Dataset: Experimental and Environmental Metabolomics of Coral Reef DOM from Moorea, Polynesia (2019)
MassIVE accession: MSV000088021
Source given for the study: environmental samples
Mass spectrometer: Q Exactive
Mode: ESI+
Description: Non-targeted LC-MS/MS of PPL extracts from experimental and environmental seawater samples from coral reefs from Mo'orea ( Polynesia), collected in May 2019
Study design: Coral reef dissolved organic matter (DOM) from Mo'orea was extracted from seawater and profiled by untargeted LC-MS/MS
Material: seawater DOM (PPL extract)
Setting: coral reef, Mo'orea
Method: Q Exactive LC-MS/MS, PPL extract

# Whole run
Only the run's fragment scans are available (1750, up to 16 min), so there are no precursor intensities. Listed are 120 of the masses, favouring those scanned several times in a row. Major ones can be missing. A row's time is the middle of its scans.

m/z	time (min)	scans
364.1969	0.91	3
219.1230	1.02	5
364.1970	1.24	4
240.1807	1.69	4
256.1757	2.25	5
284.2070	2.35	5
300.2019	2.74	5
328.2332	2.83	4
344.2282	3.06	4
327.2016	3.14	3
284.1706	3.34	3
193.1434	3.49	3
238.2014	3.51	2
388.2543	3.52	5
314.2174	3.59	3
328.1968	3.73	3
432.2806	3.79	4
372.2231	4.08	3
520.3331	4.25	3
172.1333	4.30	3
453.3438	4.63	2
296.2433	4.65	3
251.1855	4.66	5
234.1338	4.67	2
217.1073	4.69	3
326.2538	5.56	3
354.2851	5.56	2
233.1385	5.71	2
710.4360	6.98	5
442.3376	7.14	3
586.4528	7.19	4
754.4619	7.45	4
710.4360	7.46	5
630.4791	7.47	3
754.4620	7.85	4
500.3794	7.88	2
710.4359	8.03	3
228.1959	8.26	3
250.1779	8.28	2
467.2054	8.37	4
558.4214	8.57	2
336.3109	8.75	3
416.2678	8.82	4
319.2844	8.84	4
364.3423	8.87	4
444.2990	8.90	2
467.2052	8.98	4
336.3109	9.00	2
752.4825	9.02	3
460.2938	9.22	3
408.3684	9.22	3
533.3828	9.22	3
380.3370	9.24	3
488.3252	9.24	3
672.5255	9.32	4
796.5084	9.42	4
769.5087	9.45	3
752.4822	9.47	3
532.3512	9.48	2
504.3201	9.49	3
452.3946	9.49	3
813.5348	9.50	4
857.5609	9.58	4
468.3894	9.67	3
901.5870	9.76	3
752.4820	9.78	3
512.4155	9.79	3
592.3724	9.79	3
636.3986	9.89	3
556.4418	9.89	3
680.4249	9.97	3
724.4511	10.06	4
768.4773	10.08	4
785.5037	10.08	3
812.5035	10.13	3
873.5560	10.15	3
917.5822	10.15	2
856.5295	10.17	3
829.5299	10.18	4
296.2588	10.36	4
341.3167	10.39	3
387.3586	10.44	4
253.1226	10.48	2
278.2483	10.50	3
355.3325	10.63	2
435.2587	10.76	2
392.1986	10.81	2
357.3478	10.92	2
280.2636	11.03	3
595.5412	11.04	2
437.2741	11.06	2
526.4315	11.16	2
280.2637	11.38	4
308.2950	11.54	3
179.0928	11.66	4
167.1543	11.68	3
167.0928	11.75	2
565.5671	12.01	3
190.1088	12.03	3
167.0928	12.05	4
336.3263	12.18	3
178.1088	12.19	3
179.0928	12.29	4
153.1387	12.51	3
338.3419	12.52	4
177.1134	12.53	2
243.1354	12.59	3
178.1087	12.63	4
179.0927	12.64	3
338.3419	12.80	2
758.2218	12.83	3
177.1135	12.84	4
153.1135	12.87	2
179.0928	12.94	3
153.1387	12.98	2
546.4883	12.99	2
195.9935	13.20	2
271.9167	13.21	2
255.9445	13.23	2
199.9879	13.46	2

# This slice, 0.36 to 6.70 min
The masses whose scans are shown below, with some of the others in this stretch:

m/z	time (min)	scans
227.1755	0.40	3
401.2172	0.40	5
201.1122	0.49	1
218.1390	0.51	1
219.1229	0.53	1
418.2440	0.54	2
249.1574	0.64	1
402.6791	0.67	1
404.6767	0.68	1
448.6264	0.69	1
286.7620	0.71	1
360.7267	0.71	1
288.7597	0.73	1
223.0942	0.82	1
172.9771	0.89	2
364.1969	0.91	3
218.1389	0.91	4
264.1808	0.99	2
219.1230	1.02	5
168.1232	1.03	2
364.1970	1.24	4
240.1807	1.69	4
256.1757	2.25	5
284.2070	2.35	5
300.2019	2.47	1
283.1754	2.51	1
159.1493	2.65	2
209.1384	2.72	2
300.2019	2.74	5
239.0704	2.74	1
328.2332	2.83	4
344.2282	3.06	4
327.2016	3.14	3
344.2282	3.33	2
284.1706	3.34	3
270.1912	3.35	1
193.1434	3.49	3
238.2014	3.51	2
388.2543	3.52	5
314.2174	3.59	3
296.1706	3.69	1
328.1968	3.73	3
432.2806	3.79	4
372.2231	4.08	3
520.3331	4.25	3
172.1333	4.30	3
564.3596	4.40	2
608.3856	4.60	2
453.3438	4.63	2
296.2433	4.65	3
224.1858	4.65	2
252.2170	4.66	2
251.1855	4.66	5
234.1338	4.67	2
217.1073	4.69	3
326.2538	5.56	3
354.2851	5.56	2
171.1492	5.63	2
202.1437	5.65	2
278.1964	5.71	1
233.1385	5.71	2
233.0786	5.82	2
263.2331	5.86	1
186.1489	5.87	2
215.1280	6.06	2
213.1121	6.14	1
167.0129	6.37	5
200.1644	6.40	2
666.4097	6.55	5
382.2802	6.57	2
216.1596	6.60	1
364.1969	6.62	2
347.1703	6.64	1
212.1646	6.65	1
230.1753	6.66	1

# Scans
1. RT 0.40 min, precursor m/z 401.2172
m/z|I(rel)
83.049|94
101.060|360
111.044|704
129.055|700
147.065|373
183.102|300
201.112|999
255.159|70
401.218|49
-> Ion formula C20H33O8+; adduct and structure open. Likely class: Carboxylic acids and derivatives.
Assigned peaks:
83.049 = C5H7O+
101.060 = C5H9O2+
111.044 = C6H7O2+
129.055 = C6H9O3+
147.065 = C6H11O4+
183.102 = C10H15O3+
201.112 = C10H17O4+
255.159 = C14H23O4+
401.218 = C20H33O8+ (precursor)

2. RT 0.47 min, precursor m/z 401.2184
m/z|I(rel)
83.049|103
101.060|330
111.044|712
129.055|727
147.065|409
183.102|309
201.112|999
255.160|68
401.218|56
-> Ion formula C20H33O8+; adduct and structure open. Likely class: Carboxylic acids and derivatives.
Assigned peaks:
83.049 = C5H7O+
101.060 = C5H9O2+
111.044 = C6H7O2+
129.055 = C6H9O3+
147.065 = C6H11O4+
183.102 = C10H15O3+
201.112 = C10H17O4+
255.160 = C14H23O4+
401.218 = C20H33O8+ (precursor)

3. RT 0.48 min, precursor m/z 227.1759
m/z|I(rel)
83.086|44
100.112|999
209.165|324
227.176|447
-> Ion formula C12H23N2O2+; adduct and structure open.
Assigned peaks:
83.086 = C6H11+
100.112 = C6H14N+
209.165 = C12H21N2O+
227.176 = C12H23N2O2+ (precursor)

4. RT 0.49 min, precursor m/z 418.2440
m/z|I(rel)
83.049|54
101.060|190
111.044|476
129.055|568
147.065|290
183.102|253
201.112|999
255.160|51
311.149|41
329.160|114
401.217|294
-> Tentative: (AA-BD)2 cylic (C20H32O8, [M+NH4]+), O=C1CCCCC(=O)OCCCCOC(=O)CCCCC(=O)OCCCCO1, or a close isomer.
Assigned peaks:
83.049 = C5H7O+
101.060 = C5H9O2+
111.044 = C6H7O2+
129.055 = C6H9O3+
147.065 = C6H11O4+
183.102 = C10H15O3+
201.112 = C10H17O4+
255.160 = C14H23O4+
401.217 = C20H33O8+

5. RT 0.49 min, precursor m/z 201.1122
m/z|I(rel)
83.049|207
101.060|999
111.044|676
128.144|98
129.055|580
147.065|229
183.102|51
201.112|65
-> Ion formula C10H17O4+; adduct and structure open. Possibly formed in the source.
Assigned peaks:
83.049 = C5H7O+
101.060 = C5H9O2+
111.044 = C6H7O2+
129.055 = C6H9O3+
147.065 = C6H11O4+
183.102 = C10H15O3+
201.112 = C10H17O4+ (precursor)

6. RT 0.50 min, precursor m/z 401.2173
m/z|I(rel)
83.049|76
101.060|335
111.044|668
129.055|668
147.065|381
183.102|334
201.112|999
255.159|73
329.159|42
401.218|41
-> Ion formula C20H33O8+; adduct and structure open. Likely class: Carboxylic acids and derivatives.
Assigned peaks:
83.049 = C5H7O+
101.060 = C5H9O2+
111.044 = C6H7O2+
129.055 = C6H9O3+
147.065 = C6H11O4+
183.102 = C10H15O3+
201.112 = C10H17O4+
255.159 = C14H23O4+
329.159 = C16H25O7+
401.218 = C20H33O8+ (precursor)

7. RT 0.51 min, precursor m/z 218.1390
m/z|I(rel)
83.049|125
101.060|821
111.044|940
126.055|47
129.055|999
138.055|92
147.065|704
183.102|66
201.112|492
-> Ion formula C10H20NO4+; adduct and structure open.
Assigned peaks:
83.049 = C5H7O+
101.060 = C5H9O2+
111.044 = C6H7O2+
129.055 = C6H9O3+
147.065 = C6H11O4+
183.102 = C10H15O3+
201.112 = C10H17O4+

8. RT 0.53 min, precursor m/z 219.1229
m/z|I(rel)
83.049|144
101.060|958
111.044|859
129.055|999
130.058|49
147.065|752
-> C10H19O5+; most likely C10H18O5 as [M+H]+. No structure assigned.
Assigned peaks:
83.049 = C5H7O+
101.060 = C5H9O2+
111.044 = C6H7O2+
129.055 = C6H9O3+
147.065 = C6H11O4+
Chance of each structure for C10H18O5 [M+H]+:
6-(2-hydroxybutoxy)-6-oxohexanoic acid, CCC(O)COC(=O)CCCCC(=O)O: 7%
6-(3-hydroxybutoxy)-6-oxohexanoic acid, CC(O)CCOC(=O)CCCCC(=O)O: 6%
AA-BD linear, O=C(O)CCCCC(=O)OCCCCO: 5%
not listed: 82%

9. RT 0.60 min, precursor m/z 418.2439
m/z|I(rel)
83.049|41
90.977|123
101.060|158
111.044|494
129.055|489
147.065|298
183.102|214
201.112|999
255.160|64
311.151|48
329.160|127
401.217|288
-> C20H32O8, [M+NH4]+: (AA-BD)2 cylic or an isomer (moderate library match). O=C1CCCCC(=O)OCCCCOC(=O)CCCCC(=O)OCCCCO1.
Assigned peaks:
83.049 = C5H7O+
101.060 = C5H9O2+
111.044 = C6H7O2+
129.055 = C6H9O3+
147.065 = C6H11O4+
183.102 = C10H15O3+
201.112 = C10H17O4+
255.160 = C14H23O4+
401.217 = C20H33O8+

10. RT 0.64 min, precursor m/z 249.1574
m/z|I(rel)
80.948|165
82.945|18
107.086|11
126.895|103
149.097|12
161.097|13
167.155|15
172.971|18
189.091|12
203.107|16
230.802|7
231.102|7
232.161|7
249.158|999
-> Ion formula C12H22N2NaO2+; adduct and structure open. This ion alone may not settle the call.

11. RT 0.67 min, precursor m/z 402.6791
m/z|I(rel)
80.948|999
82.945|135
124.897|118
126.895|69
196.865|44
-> Reads as inorganic or metal-containing ion.

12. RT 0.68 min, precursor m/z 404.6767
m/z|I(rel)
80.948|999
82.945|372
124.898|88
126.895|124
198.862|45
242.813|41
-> Reads as inorganic or metal-containing ion.

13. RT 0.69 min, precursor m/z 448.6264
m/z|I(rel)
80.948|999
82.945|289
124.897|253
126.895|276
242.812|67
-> Reads as inorganic or metal-containing ion.

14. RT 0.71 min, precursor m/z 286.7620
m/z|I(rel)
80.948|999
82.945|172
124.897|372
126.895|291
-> Reads as inorganic or metal-containing ion.

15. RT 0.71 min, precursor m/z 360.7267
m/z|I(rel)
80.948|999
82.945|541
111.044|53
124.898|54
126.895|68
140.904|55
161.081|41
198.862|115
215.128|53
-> Reads as inorganic or metal-containing ion.

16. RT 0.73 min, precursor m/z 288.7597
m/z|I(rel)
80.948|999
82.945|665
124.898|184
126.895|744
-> Reads as inorganic or metal-containing ion.

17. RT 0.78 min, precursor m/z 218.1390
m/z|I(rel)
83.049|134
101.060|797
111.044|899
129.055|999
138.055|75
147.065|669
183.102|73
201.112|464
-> Ion formula C10H20NO4+; adduct and structure open.
Assigned peaks:
83.049 = C5H7O+
101.060 = C5H9O2+
111.044 = C6H7O2+
129.055 = C6H9O3+
147.065 = C6H11O4+
183.102 = C10H15O3+
201.112 = C10H17O4+

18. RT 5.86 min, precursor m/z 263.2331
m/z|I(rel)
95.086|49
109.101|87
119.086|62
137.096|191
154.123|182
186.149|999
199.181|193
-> Candidate ion formulas, none certain: C13H31N2O3+ 0.60. If right, neutral C13H30N2O3, [M+H]+. If C13H31N2O3+: fragment formulas: 199.181 C11H23N2O+, 186.149 C10H20NO2+, 137.096 C9H13O+, 119.086 C9H11+, 109.101 C8H13+, 95.086 C7H11+. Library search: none.

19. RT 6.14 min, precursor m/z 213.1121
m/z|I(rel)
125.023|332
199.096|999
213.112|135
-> C11H17O4+; most likely C11H16O4 as [M+H]+. No structure assigned.
Assigned peaks:
125.023 = C6H5O3+
199.096 = C10H15O4+
213.112 = C11H17O4+ (precursor)

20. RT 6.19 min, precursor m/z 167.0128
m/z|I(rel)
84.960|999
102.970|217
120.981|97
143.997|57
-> Reads as inorganic or metal-containing ion.

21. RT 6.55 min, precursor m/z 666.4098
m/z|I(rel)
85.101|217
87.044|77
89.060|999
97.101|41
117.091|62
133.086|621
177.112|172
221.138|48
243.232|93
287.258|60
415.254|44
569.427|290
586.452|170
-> C29H64NO13S+; most likely C29H60O13S as [M+NH4]+. No structure assigned. Likely class: Organic sulfuric acids and derivatives.
Assigned peaks:
85.101 = C6H13+
87.044 = C4H7O2+
89.060 = C4H9O2+
97.101 = C7H13+
117.091 = C6H13O2+
133.086 = C6H13O3+
177.112 = C8H17O4+
221.138 = C10H21O5+
243.232 = C15H31O2+
287.258 = C17H35O3+
415.254 = C18H39O10+
569.427 = C29H61O10+
Chance of each structure for C29H60O13S [M+NH4]+:
CCCCCCCCCCCOCCOCCOCCOCCOCCOCCOCCOCCOCCOS(=O)(=O)O (in silico): 15%
not listed: 85%

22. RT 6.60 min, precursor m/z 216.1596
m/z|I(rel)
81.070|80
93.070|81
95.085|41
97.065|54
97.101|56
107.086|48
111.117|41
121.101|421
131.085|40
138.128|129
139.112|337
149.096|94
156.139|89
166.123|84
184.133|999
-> C11H22NO3+; most likely C11H21NO3 as [M+H]+. No structure assigned. Likely class: Fatty Acyls.
Assigned peaks:
81.070 = C6H9+
93.070 = C7H9+
95.085 = C7H11+
97.065 = C6H9O+
97.101 = C7H13+
107.086 = C8H11+
111.117 = C8H15+
121.101 = C9H13+
131.085 = C10H11+
138.128 = C9H16N+
139.112 = C9H15O+
149.096 = C10H13O+
156.139 = C9H18NO+
166.123 = C10H16NO+
184.133 = C10H18NO2+

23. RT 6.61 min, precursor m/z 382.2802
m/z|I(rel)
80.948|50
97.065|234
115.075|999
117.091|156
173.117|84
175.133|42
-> C18H40NO7+; most likely C18H36O7 as [M+NH4]+. No structure assigned.
Assigned peaks:
97.065 = C6H9O+
115.075 = C6H11O2+
117.091 = C6H13O2+
173.117 = C9H17O3+
175.133 = C9H19O3+
Chance of each structure for C18H36O7 [M+NH4]+:
CC(O)COC(C)COC(C)COC(C)COC(C)COCC1CO1 (in silico): 7%
CC(O)COC(C)COCC(C)OCC(C)OCC1COC(C)(C)O1: 4%
CC(=O)COCC(C)OCC(C)OCC(C)OCC(C)OCC(C)O (in silico): 3%
not listed: 86%

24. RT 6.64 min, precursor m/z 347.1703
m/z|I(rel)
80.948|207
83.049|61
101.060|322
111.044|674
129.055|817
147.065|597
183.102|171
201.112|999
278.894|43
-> C16H27O8+; most likely C16H26O8 as [M+H]+. No structure assigned.
Assigned peaks:
83.049 = C5H7O+
101.060 = C5H9O2+
111.044 = C6H7O2+
129.055 = C6H9O3+
147.065 = C6H11O4+
183.102 = C10H15O3+
201.112 = C10H17O4+
Chance of each structure for C16H26O8 [M+H]+:
6-[4-(5-carboxypentanoyloxy)butoxy]-6-oxohexanoic acid, O=C(O)CCCCC(=O)OCCCCOC(=O)CCCCC(=O)O: 42%
6-[3-(5-carboxypentanoyloxy)butoxy]-6-oxohexanoic acid, CC(CCOC(=O)CCCCC(=O)O)OC(=O)CCCCC(=O)O: 15%
CC(COC(=O)CCCCC(=O)O)COC(=O)CCCCC(=O)O: 5%
not listed: 38%

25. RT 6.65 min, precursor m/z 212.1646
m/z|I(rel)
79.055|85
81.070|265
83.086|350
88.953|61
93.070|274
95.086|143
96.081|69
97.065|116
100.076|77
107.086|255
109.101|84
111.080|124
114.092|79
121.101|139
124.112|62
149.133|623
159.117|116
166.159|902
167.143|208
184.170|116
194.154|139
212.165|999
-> Ion formula C12H22NO2+; adduct and structure open.
Assigned peaks:
79.055 = C6H7+
81.070 = C6H9+
83.086 = C6H11+
93.070 = C7H9+
95.086 = C7H11+
96.081 = C6H10N+
97.065 = C6H9O+
100.076 = C5H10NO+
107.086 = C8H11+
109.101 = C8H13+
111.080 = C7H11O+
114.092 = C6H12NO+
121.101 = C9H13+
124.112 = C8H14N+
149.133 = C11H17+
159.117 = C12H15+
166.159 = C11H20N+
167.143 = C11H19O+
184.170 = C11H22NO+
194.154 = C12H20NO+
212.165 = C12H22NO2+ (precursor)

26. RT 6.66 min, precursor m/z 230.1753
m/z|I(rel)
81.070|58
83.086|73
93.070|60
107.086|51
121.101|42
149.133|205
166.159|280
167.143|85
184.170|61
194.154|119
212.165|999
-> C12H24NO3+; most likely C12H23NO3 as [M+H]+. No structure assigned. Likely class: Fatty Acyls.
Assigned peaks:
81.070 = C6H9+
83.086 = C6H11+
93.070 = C7H9+
107.086 = C8H11+
121.101 = C9H13+
149.133 = C11H17+
166.159 = C11H20N+
167.143 = C11H19O+
184.170 = C11H22NO+
194.154 = C12H20NO+
212.165 = C12H22NO2+
Chance of each structure for C12H23NO3 [M+H]+:
12-amino-12-oxododecanoic acid, NC(=O)CCCCCCCCCCC(=O)O (in silico): 21%
not listed: 79%

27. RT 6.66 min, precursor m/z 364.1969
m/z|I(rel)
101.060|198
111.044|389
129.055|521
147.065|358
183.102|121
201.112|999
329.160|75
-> Appears at about the same time as scan 24, and together they fit one molecule, C16H26O8, as [M+H]+ there and [M+NH4]+ here. Tentatively 6-[4-(5-carboxypentanoyloxy)butoxy]-6-oxohexanoic acid, O=C(O)CCCCC(=O)OCCCCOC(=O)CCCCC(=O)O or a related isomer (C16H26O8, [M+NH4]+). Likely class: Carboxylic acids and derivatives.
Assigned peaks:
101.060 = C5H9O2+
111.044 = C6H7O2+
129.055 = C6H9O3+
147.065 = C6H11O4+
183.102 = C10H15O3+
201.112 = C10H17O4+
329.160 = C16H25O7+
Chance of each structure for C16H26O8 [M+NH4]+:
6-[4-(5-carboxypentanoyloxy)butoxy]-6-oxohexanoic acid, O=C(O)CCCCC(=O)OCCCCOC(=O)CCCCC(=O)O: 41%
6-[3-(5-carboxypentanoyloxy)butoxy]-6-oxohexanoic acid, CC(CCOC(=O)CCCCC(=O)O)OC(=O)CCCCC(=O)O: 15%
not listed: 44%

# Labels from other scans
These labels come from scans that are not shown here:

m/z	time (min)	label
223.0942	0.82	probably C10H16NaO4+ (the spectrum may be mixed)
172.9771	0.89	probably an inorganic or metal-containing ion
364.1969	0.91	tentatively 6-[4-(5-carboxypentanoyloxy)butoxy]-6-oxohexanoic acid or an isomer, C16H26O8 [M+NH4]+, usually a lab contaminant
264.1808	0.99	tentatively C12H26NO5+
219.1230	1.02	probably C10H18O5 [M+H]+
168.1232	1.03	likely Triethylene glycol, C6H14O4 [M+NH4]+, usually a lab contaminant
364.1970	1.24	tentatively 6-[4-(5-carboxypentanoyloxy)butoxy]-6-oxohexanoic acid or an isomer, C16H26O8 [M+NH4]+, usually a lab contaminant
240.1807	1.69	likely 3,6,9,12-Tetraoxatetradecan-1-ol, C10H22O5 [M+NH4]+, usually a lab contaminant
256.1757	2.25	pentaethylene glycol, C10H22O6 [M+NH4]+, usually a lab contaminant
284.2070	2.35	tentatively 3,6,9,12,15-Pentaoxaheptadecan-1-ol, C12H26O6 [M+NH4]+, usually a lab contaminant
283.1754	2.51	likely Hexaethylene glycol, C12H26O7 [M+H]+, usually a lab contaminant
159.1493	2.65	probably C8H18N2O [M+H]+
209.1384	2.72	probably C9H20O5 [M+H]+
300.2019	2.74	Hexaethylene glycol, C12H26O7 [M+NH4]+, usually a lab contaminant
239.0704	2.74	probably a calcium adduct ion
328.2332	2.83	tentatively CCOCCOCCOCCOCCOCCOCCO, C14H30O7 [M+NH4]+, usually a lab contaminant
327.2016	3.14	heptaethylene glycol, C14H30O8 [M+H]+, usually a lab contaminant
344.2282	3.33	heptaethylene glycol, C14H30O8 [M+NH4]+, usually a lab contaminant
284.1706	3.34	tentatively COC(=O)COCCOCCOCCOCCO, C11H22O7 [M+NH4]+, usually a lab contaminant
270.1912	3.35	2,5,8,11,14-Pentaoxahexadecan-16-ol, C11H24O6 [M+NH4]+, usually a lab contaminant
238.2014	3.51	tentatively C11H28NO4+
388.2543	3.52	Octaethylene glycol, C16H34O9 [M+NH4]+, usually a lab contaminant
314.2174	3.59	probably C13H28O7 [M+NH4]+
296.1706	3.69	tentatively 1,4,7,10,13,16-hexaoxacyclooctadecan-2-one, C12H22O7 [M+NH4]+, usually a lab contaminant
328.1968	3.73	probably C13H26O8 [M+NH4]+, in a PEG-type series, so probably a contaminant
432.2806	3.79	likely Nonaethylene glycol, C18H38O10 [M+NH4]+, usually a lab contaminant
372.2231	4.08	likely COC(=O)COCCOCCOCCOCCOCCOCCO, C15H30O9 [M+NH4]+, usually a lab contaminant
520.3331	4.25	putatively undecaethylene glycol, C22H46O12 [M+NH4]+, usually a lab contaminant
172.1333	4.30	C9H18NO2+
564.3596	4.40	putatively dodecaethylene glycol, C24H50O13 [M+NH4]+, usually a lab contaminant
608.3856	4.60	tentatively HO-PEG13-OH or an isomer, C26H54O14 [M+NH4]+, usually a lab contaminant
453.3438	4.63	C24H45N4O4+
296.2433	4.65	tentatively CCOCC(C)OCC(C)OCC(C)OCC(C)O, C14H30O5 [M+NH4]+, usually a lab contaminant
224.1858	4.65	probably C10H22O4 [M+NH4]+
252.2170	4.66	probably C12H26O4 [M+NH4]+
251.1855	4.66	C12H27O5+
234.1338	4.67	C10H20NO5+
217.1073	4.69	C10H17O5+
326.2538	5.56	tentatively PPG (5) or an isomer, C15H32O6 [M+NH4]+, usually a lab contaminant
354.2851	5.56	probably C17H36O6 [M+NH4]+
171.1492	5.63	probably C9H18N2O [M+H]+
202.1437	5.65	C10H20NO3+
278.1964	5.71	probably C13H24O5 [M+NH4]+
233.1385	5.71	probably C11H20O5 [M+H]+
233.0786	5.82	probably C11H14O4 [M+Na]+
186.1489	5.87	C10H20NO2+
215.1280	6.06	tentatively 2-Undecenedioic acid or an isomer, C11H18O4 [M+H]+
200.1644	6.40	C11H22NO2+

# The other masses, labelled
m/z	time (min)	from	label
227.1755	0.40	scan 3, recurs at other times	C12H23N2O2+ (perhaps background, or a peak's tail)
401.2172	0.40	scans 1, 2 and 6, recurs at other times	C20H33O8+ (perhaps background, or a peak's tail)
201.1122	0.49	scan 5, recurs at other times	C10H17O4+ (perhaps background, or a peak's tail)
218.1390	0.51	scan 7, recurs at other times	C10H20NO4+ (perhaps background, or a peak's tail)
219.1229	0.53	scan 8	probably C10H18O5 [M+H]+
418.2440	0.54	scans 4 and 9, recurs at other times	tentatively (AA-BD)2 cylic or an isomer, C20H32O8 [M+NH4]+, usually a lab contaminant (perhaps background, or a peak's tail)
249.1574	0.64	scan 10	probably C12H22N2NaO2+
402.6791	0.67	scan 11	probably an inorganic or metal-containing ion
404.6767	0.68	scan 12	probably an inorganic or metal-containing ion
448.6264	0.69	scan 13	probably an inorganic or metal-containing ion
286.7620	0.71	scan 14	probably an inorganic or metal-containing ion
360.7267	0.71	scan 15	probably an inorganic or metal-containing ion
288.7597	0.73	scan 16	probably an inorganic or metal-containing ion
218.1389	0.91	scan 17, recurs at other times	C10H20NO4+ (perhaps background, or a peak's tail)
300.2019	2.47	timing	probably [M+NH4]+ of the molecule that gives 283.1754 (likely Hexaethylene glycol), usually a lab contaminant
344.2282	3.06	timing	probably [M+NH4]+ of the molecule that gives 327.2016 (heptaethylene glycol), usually a lab contaminant
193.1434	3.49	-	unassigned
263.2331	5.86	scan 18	unassigned
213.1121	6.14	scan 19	probably C11H16O4 [M+H]+
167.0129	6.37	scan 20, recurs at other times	probably an inorganic or metal-containing ion (perhaps background, or a peak's tail)
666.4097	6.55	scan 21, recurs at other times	probably C29H60O13S [M+NH4]+ (perhaps background, or a peak's tail)
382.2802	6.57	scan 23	probably C18H36O7 [M+NH4]+
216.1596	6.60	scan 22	probably C11H21NO3 [M+H]+
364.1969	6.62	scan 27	tentatively 6-[4-(5-carboxypentanoyloxy)butoxy]-6-oxohexanoic acid or an isomer, C16H26O8 [M+NH4]+, usually a lab contaminant
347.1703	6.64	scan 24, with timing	probably [M+H]+ of the molecule that gives 364.1969 (C16H26O8), usually a lab contaminant
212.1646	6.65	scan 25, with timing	probably [M+H-H2O]+ of the molecule that gives 230.1753 (C12H23NO3)
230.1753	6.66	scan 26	probably C12H23NO3 [M+H]+

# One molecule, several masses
- At 2.51 min, 2 masses probably come from one molecule, likely Hexaethylene glycol (C12H26O7), usually a lab contaminant: 283.1754 [M+H]+ and 300.2019 [M+NH4]+.
- At 3.14 min, 2 masses probably come from one molecule, heptaethylene glycol (C14H30O8), usually a lab contaminant: 327.2016 [M+H]+ and 344.2282 [M+NH4]+.
- At 6.62 min, 2 masses probably come from one molecule, tentatively 6-[4-(5-carboxypentanoyloxy)butoxy]-6-oxohexanoic acid or an isomer (C16H26O8), usually a lab contaminant: 364.1969 [M+NH4]+ and 347.1703 [M+H]+.
- At 6.66 min, 2 masses probably come from one molecule, C12H23NO3: 230.1753 [M+H]+ and 212.1646 [M+H-H2O]+.